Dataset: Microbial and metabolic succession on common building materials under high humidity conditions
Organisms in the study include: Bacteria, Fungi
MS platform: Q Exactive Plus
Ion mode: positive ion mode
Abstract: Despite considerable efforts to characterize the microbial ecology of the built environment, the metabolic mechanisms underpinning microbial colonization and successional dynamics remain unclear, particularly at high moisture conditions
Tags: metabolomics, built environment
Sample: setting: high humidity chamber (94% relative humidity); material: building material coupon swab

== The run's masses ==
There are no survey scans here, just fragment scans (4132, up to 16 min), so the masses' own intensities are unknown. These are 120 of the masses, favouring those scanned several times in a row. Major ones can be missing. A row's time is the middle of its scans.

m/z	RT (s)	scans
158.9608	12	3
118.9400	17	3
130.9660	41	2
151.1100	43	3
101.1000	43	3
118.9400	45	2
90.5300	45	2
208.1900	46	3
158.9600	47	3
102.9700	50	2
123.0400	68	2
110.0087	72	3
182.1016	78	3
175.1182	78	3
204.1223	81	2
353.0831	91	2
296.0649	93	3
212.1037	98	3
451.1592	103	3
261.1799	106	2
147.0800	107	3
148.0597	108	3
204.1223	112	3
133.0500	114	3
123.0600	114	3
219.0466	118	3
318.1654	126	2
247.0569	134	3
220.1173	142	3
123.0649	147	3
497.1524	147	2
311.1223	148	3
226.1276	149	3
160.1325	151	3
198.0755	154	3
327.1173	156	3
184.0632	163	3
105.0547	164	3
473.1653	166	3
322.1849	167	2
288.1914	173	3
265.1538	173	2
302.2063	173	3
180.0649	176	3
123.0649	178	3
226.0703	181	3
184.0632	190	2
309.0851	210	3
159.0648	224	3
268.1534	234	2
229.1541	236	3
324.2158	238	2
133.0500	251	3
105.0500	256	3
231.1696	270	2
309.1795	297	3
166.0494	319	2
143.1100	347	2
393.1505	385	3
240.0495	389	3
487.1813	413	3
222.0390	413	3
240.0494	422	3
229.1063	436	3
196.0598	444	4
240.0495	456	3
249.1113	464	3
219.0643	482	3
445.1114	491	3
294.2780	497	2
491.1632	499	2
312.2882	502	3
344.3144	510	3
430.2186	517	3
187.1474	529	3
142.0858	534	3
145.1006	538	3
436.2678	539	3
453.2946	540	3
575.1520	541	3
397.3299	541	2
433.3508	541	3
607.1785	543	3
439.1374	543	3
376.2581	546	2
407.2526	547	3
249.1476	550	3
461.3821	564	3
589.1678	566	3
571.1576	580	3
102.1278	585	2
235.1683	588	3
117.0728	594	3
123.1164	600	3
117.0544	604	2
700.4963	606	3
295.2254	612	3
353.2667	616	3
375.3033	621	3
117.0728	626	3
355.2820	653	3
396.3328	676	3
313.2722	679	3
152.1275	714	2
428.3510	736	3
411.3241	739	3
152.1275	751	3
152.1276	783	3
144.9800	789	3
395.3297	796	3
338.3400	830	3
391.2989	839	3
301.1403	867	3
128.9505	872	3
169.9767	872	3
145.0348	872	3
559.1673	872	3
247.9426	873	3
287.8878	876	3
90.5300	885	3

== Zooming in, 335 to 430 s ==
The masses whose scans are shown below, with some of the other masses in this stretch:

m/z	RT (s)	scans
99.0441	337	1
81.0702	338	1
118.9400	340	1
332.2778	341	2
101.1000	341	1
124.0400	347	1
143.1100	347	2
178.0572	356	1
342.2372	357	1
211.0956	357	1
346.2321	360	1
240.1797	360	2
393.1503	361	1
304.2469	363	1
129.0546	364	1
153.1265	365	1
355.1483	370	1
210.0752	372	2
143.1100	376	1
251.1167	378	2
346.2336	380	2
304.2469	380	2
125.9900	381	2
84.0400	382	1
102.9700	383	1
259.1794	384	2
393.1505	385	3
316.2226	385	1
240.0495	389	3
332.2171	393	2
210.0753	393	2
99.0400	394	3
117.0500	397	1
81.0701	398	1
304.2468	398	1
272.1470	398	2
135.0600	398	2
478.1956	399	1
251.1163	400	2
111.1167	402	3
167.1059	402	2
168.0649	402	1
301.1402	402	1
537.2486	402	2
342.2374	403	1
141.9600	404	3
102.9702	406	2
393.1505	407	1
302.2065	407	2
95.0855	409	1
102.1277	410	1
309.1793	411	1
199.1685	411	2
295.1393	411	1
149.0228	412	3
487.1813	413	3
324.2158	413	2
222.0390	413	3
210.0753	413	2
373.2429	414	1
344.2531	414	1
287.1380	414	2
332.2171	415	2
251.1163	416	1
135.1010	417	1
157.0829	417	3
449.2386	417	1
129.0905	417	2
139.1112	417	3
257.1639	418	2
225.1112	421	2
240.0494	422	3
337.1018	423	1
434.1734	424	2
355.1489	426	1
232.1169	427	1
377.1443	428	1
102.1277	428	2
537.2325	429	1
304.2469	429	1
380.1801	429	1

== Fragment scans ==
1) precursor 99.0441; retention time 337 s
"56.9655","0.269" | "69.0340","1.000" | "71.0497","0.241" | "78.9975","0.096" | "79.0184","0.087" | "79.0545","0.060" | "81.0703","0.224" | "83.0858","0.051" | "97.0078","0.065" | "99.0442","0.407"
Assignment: Neutral losses: CO to 71.0497, CH2O to 69.0340. Fragments: 71.0497 C4H7O+, 69.0340 C4H5O+. Ion formula probably C5H7O2+.

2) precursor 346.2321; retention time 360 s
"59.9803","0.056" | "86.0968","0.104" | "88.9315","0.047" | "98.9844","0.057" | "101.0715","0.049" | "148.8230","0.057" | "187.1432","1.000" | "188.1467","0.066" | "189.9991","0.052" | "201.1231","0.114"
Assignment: Assigned ions: 201.1231 C9H17N2O3+, 187.1432 C9H19N2O2+, 86.0968 C5H12N+. Tentatively Thr-Ile-Leu, CCC(C)C(NC(=O)C(N)C(C)O)C(=O)NC(CC(C)C)C(=O)O or a related isomer (C16H31N3O5, [M+H]+).
Ranked candidates for C16H31N3O5 [M+H]+: Thr-Ile-Leu, CCC(C)C(NC(=O)C(N)C(C)O)C(=O)NC(CC(C)C)C(=O)O (8%) | Thr-Ile-Ile, CCC(C)C(NC(=O)C(NC(=O)C(N)C(C)O)C(C)CC)C(=O)O (5%) | Thr-Leu-Leu, CC(C)CC(NC(=O)C(CC(C)C)NC(=O)C(N)C(C)O)C(=O)O (5%) | Thr-Leu-Ile, CCC(C)C(NC(=O)C(CC(C)C)NC(=O)C(N)C(C)O)C(=O)O (4%) | none of these (78%)

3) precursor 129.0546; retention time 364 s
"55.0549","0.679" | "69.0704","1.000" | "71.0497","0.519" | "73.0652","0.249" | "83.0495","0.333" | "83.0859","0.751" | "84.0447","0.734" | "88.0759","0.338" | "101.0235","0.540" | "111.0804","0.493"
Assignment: Neutral losses: C2H4 to 101.0235, CH2O2 to 83.0495, C2H2O3 to 55.0549. Fragments with one fitting formula: 101.0235 C4H5O3+, 84.0447 C4H6NO+, 71.0497 C4H7O+, 69.0704 C5H9+, 55.0549 C4H7+. Commonly read as 84.0447 (glutamate or glutamine fragment), though other structures fit.

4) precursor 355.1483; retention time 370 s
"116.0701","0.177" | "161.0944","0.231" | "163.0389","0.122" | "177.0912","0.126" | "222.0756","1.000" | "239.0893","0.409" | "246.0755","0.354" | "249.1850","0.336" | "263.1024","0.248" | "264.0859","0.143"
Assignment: Neutral losses: C3H9NO2 to 264.0859. Fragments with one fitting formula: 116.0701 C5H10NO2+.

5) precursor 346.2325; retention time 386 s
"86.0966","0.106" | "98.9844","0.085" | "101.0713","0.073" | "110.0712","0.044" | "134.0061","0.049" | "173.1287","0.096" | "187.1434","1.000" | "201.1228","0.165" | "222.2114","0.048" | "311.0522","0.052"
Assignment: C16H32N3O5+; most likely C16H31N3O5 as [M+H]+. No structure assigned.
Ranked candidates for C16H31N3O5 [M+H]+: Thr-Ile-Ile, CCC(C)C(NC(=O)C(NC(=O)C(N)C(C)O)C(C)CC)C(=O)O (34%) | Thr-Leu-Ile, CCC(C)C(NC(=O)C(CC(C)C)NC(=O)C(N)C(C)O)C(=O)O (15%) | Thr-Leu-Leu, CC(C)CC(NC(=O)C(CC(C)C)NC(=O)C(N)C(C)O)C(=O)O (11%) | Thr-Ile-Leu, CCC(C)C(NC(=O)C(N)C(C)O)C(=O)NC(CC(C)C)C(=O)O (8%) | none of these (32%)

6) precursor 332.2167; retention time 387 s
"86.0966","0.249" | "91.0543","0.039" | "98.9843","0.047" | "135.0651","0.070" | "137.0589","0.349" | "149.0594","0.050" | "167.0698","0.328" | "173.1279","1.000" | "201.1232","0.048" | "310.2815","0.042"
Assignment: Fragments: 173.1279 C8H17N2O2+, 137.0589 C8H9O2+. C15H30N3O5+; most likely C15H29N3O5 as [M+H]+. No structure assigned.
Ranked candidates for C15H29N3O5 [M+H]+: Thr-Val-Leu, CC(C)CC(NC(=O)C(NC(=O)C(N)C(C)O)C(C)C)C(=O)O (16%) | Thr-Val-Ile, CCC(C)C(NC(=O)C(NC(=O)C(N)C(C)O)C(C)C)C(=O)O (9%) | none of these (75%)

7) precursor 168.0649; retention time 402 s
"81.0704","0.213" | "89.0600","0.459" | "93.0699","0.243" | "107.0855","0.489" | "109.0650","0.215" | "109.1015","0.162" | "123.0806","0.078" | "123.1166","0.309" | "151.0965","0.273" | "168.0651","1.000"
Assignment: Ion formula probably C8H10NO3+.

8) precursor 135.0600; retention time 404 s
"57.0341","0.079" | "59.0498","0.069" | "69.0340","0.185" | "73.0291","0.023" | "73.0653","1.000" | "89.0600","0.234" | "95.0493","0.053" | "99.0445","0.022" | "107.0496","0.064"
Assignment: Fragments with one fitting formula: 73.0653 C4H9O+, 59.0498 C3H7O+, 57.0341 C3H5O+.

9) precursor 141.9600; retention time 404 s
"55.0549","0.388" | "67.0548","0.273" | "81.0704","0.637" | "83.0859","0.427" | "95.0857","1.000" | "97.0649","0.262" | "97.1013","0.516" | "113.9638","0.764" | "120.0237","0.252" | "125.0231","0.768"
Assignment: Not annotated.

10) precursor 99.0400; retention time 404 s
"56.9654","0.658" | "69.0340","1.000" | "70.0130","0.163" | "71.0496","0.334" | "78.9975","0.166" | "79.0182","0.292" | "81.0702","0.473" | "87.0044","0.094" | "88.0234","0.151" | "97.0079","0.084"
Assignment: Not annotated.

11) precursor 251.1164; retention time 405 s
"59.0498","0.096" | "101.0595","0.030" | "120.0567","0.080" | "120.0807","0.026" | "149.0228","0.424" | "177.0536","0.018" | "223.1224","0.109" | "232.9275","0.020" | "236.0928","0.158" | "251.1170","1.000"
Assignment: Neutral losses: CO to 223.1224. Fragments with one fitting formula: 120.0807 C8H10N+, 101.0595 C5H9O2+, 59.0498 C3H7O+.

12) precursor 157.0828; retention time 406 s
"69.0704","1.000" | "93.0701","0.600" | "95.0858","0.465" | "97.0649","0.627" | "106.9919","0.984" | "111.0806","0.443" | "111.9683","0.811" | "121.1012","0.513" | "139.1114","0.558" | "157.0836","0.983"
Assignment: Ion formula probably C6H14NaO3+. This ion alone may not settle the call. Some main peaks are unassigned, so the spectrum may be mixed.

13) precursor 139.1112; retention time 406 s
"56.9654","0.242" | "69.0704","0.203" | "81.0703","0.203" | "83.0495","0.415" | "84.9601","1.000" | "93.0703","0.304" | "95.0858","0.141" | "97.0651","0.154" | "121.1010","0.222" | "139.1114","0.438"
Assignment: Neutral losses: H2O to 121.1010, C3H6 to 97.0651, C2H6O to 93.0703, C4H8 to 83.0495. Ion formula C9H15O+; adduct and structure open.
Ranked candidates for C9H14O [M+H]+: Trans,cis-2,6-Nonadienal, CCC=CCCC=CC=O (14%) | 7-methyloct-6-en-1-yn-3-ol, C#CC(O)CCC=C(C)C (5%) | CC(C)C1C=CC(=O)CC1 (5%) | none of these (76%)

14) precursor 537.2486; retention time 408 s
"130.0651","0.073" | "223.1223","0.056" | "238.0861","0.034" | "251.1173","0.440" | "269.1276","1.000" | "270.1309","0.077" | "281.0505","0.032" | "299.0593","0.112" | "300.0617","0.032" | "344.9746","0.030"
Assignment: Ion formula C32H33N4O4+; adduct and structure open.

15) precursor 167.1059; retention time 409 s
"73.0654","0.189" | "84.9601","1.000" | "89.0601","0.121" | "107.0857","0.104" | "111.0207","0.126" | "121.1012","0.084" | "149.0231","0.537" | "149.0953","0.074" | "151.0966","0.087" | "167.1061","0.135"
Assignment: Neutral losses: C2H4O2 to 107.0857, C6H6 to 89.0601. Peaks explained: 121.1012 C9H13+, 107.0857 C8H11+, 73.0654 C4H9O+. C10H15O2+; most likely C10H14O2 as [M+H]+. No structure assigned. Some main peaks are unassigned, so the spectrum may be mixed.

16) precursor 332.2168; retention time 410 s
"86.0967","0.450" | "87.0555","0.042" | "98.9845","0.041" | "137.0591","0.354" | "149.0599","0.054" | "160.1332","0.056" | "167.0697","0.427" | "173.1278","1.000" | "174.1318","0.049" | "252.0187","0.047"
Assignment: C15H30N3O5+; most likely C15H29N3O5 as [M+H]+. No structure assigned.
Ranked candidates for C15H29N3O5 [M+H]+: Thr-Val-Leu, CC(C)CC(NC(=O)C(NC(=O)C(N)C(C)O)C(C)C)C(=O)O (16%) | Thr-Val-Ile, CCC(C)C(NC(=O)C(NC(=O)C(N)C(C)O)C(C)C)C(=O)O (9%) | none of these (75%)

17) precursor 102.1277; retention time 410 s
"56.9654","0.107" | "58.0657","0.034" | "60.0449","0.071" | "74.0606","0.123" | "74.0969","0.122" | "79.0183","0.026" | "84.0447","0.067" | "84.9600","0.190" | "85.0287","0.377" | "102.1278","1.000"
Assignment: Neutral losses: C2H4 to 74.0969. C6H16N+; most likely C6H15N as [M+H]+. No structure assigned.

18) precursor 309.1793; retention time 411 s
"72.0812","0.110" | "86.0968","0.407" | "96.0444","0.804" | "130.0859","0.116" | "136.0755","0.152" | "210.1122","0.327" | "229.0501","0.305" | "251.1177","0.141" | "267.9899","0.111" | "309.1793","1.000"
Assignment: C16H25N2O4+; most likely C16H24N2O4 as [M+H]+. No structure assigned.

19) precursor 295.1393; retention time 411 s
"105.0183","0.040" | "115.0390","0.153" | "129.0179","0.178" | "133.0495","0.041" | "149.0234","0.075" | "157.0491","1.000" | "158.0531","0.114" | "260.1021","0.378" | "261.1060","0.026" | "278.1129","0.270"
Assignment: C13H19N4O4+ fits the precursor's mass; [M+H]+ of C13H18N4O4. Structure not assigned.

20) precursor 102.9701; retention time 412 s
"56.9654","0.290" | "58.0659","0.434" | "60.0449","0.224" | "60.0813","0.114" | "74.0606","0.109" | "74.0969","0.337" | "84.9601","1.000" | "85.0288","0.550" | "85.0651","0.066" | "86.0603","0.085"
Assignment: Neutral losses: H2O to 84.9601, CH2O2 to 56.9654.

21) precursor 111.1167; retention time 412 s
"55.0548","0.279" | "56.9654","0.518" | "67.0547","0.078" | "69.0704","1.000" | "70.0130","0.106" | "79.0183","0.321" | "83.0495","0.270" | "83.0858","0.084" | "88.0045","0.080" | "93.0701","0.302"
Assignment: Neutral losses: C3H6 to 69.0704, C4H8 to 55.0548. Ion formula C8H15+; adduct and structure open. This scan alone may not settle the call.

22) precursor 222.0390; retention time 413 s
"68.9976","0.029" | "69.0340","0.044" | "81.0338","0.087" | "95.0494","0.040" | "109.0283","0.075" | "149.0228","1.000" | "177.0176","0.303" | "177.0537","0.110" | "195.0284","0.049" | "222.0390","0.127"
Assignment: Fragment formulas: 177.0176 C9H5O4+, 149.0228 C8H5O3+, 109.0283 C6H5O2+, 81.0338 C5H5O+. Ion formula probably C10H8NO5+.

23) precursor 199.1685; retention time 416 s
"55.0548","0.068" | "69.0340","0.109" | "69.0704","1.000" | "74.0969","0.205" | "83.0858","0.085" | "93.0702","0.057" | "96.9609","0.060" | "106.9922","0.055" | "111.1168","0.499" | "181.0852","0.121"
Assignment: C12H23O2+; most likely C12H22O2 as [M+H]+. No structure assigned.

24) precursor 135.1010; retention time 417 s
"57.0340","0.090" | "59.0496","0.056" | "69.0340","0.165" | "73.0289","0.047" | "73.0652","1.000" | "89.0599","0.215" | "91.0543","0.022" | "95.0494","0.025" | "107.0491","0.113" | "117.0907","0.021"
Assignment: Neutral losses: C2H6O to 89.0599. Assigned product ions: 89.0599 C4H9O2+, 73.0652 C4H9O+. Likely 2-(2-Ethoxyethoxy)ethanol, CCOCCOCCO (C6H14O3, [M+H]+).
Ranked candidates for C6H14O3 [M+H]+: 2-(2-Ethoxyethoxy)ethanol, CCOCCOCCO (77%) | none of these (23%)

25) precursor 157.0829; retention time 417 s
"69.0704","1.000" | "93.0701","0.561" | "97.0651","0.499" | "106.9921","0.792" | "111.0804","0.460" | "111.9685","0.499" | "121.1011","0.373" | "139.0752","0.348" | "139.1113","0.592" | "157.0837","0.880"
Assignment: Ion formula probably C6H14NaO3+. This ion alone may not settle the call. Some main peaks are unassigned, so the spectrum may be mixed.

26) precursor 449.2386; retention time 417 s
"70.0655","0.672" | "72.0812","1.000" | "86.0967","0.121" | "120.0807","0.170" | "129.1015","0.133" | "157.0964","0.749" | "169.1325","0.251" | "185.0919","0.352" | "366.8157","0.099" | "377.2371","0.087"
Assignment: C22H33N4O6+; most likely C22H32N4O6 as [M+H]+. No structure assigned.
Ranked candidates for C22H32N4O6 [M+H]+: CC(C)C(NC(=O)C1CCCN1C(=O)C(N)CO)C(=O)NC(Cc1ccccc1)C(=O)O (in silico) (8%) | CC(C)C(N)C(=O)N1CCCC1C(=O)NC(CO)C(=O)NC(Cc1ccccc1)C(=O)O (in silico) (4%) | none of these (88%)

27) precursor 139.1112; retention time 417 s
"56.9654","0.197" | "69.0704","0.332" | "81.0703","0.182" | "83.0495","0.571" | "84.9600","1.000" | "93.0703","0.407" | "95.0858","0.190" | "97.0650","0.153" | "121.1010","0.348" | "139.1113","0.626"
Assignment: Neutral losses: H2O to 121.1010, C3H6 to 97.0650, C2H6O to 93.0703, C4H8 to 83.0495. Ion formula C9H15O+; adduct and structure open.
Ranked candidates for C9H14O [M+H]+: Trans,cis-2,6-Nonadienal, CCC=CCCC=CC=O (14%) | 7-methyloct-6-en-1-yn-3-ol, C#CC(O)CCC=C(C)C (5%) | CC(C)C1C=CC(=O)CC1 (5%) | none of these (76%)

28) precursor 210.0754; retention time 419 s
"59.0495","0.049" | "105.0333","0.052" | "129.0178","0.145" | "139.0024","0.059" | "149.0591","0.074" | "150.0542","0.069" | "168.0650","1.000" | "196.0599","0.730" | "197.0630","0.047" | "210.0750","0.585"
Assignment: Fragment formulas: 196.0599 C9H10NO4+, 168.0650 C8H10NO3+, 150.0542 C8H8NO2+, 149.0591 C9H9O2+, 129.0178 C5H5O4+, 105.0333 C7H5O+. C10H12NO4+; most likely C10H11NO4 as [M+H]+. No structure assigned. Likely class: Pyridines and derivatives.

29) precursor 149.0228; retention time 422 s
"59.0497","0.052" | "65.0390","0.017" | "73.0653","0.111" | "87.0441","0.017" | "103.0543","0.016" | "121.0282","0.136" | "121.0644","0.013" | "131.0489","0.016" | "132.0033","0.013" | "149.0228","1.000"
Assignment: Neutral losses: CO to 121.0282. Ion formula C8H5O3+; adduct and structure open. This scan alone may not settle the call.

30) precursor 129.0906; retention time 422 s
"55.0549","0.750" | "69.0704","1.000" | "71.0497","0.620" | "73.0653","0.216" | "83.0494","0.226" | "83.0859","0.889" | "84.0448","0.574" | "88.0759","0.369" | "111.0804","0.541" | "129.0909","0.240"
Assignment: Neutral losses: H2O to 111.0804, CH2O2 to 83.0859, C2H6O to 83.0494, C2H4O2 to 69.0704. Fragments with one fitting formula: 84.0448 C4H6NO+, 83.0859 C6H11+, 71.0497 C4H7O+, 69.0704 C5H9+, 55.0549 C4H7+. Commonly read as 84.0448 (glutamate or glutamine fragment), though other structures fit.

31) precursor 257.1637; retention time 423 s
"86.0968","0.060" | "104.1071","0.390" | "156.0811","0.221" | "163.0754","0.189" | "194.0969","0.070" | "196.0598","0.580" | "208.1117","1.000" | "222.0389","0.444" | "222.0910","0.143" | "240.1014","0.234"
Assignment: C16H21N2O+; most likely C16H20N2O as [M+H]+. No structure assigned. This scan alone may not settle the call.

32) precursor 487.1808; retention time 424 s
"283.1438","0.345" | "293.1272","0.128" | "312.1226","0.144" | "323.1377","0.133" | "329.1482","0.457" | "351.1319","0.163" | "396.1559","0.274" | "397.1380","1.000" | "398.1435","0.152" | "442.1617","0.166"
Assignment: Neutral losses: CH3NO to 442.1617. Ion formula probably C23H27N4O8+.
Ranked candidates for C23H26N4O8 [M+H]+: COc1ccc2cc1Oc1cccc(c1)CC(C(=O)O)NC(=O)C(C(O)C(N)=O)NC(=O)C(N)C2 (31%) | COc1ccc2cc1Oc1ccc(cc1)CC(C(=O)O)NC(=O)C(C(O)C(N)=O)NC(=O)C(N)C2 (18%) | none of these (51%)

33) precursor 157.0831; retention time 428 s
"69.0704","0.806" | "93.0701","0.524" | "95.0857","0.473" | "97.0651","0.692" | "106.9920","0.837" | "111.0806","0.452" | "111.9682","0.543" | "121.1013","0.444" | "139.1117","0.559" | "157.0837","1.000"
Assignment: Ion formula probably C6H14NaO3+. This ion alone may not settle the call. Some main peaks are unassigned, so the spectrum may be mixed.

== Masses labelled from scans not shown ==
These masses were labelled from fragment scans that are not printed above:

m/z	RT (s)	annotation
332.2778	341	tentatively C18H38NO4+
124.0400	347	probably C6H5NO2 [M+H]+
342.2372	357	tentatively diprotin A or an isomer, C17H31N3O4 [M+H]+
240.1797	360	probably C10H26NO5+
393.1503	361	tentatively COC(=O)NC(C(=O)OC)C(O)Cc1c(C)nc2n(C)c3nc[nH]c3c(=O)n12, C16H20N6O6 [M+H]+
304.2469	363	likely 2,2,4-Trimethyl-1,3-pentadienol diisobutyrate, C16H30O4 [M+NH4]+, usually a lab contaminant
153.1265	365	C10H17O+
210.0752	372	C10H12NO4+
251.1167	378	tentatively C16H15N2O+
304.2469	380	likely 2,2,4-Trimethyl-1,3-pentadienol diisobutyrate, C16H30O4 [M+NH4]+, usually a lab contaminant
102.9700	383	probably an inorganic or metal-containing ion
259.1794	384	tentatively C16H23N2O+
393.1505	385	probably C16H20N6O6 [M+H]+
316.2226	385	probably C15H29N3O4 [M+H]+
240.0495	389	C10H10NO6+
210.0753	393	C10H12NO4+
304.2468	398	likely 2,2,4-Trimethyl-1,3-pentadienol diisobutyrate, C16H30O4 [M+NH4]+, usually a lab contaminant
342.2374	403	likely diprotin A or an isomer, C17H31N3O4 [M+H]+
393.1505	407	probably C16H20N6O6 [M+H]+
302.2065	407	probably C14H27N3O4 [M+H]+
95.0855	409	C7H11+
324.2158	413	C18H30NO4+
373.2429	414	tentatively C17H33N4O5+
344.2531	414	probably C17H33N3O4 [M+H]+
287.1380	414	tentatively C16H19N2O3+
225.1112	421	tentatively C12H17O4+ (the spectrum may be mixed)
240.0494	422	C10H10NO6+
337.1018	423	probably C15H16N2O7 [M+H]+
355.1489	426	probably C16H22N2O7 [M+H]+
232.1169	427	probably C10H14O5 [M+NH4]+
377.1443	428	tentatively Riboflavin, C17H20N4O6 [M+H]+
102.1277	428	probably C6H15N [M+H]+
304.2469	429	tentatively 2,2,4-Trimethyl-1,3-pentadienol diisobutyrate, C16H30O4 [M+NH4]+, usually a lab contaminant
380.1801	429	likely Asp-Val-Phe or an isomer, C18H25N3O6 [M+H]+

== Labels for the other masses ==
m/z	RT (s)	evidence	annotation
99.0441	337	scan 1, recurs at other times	tentatively C5H7O2+ (perhaps background, or a peak's tail)
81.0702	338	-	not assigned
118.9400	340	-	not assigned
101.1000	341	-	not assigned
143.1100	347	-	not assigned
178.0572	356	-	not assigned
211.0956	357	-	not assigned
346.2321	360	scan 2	tentatively Thr-Ile-Leu or an isomer, C16H31N3O5 [M+H]+
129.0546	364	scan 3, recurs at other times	not assigned (perhaps background, or a peak's tail)
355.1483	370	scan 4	not assigned
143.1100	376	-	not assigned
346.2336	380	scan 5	probably C16H31N3O5 [M+H]+
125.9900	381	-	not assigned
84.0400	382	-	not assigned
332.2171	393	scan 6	probably C15H29N3O5 [M+H]+
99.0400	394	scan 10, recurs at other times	not assigned (perhaps background, or a peak's tail)
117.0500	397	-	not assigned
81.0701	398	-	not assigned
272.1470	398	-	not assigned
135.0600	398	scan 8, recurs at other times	not assigned (perhaps background, or a peak's tail)
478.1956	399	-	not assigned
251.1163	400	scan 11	not assigned
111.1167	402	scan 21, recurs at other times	probably C8H15+ (perhaps background, or a peak's tail)
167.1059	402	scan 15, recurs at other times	probably C10H14O2 [M+H]+ (the spectrum may be mixed) (perhaps background, or a peak's tail)
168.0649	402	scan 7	tentatively C8H10NO3+
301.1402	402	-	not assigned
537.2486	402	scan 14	C32H33N4O4+
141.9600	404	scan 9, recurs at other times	not assigned (perhaps background, or a peak's tail)
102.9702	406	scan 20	not assigned
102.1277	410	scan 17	probably C6H15N [M+H]+
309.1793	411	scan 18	probably C16H24N2O4 [M+H]+
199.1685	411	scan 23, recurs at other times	probably C12H22O2 [M+H]+ (perhaps background, or a peak's tail)
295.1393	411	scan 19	probably C13H18N4O4 [M+H]+
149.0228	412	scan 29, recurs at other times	probably C8H5O3+ (perhaps background, or a peak's tail)
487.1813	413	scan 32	tentatively C23H27N4O8+
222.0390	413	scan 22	tentatively C10H8NO5+
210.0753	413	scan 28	probably C10H11NO4 [M+H]+
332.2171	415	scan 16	probably C15H29N3O5 [M+H]+
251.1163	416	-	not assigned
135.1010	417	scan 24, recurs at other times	likely 2-(2-Ethoxyethoxy)ethanol, C6H14O3 [M+H]+, usually a lab contaminant (perhaps background, or a peak's tail)
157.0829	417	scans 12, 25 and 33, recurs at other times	tentatively C6H14NaO3+ (the spectrum may be mixed) (perhaps background, or a peak's tail)
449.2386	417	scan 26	probably C22H32N4O6 [M+H]+
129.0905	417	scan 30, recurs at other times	not assigned (perhaps background, or a peak's tail)
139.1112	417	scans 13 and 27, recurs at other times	C9H15O+ (perhaps background, or a peak's tail)
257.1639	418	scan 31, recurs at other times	probably C16H20N2O [M+H]+ (perhaps background, or a peak's tail)
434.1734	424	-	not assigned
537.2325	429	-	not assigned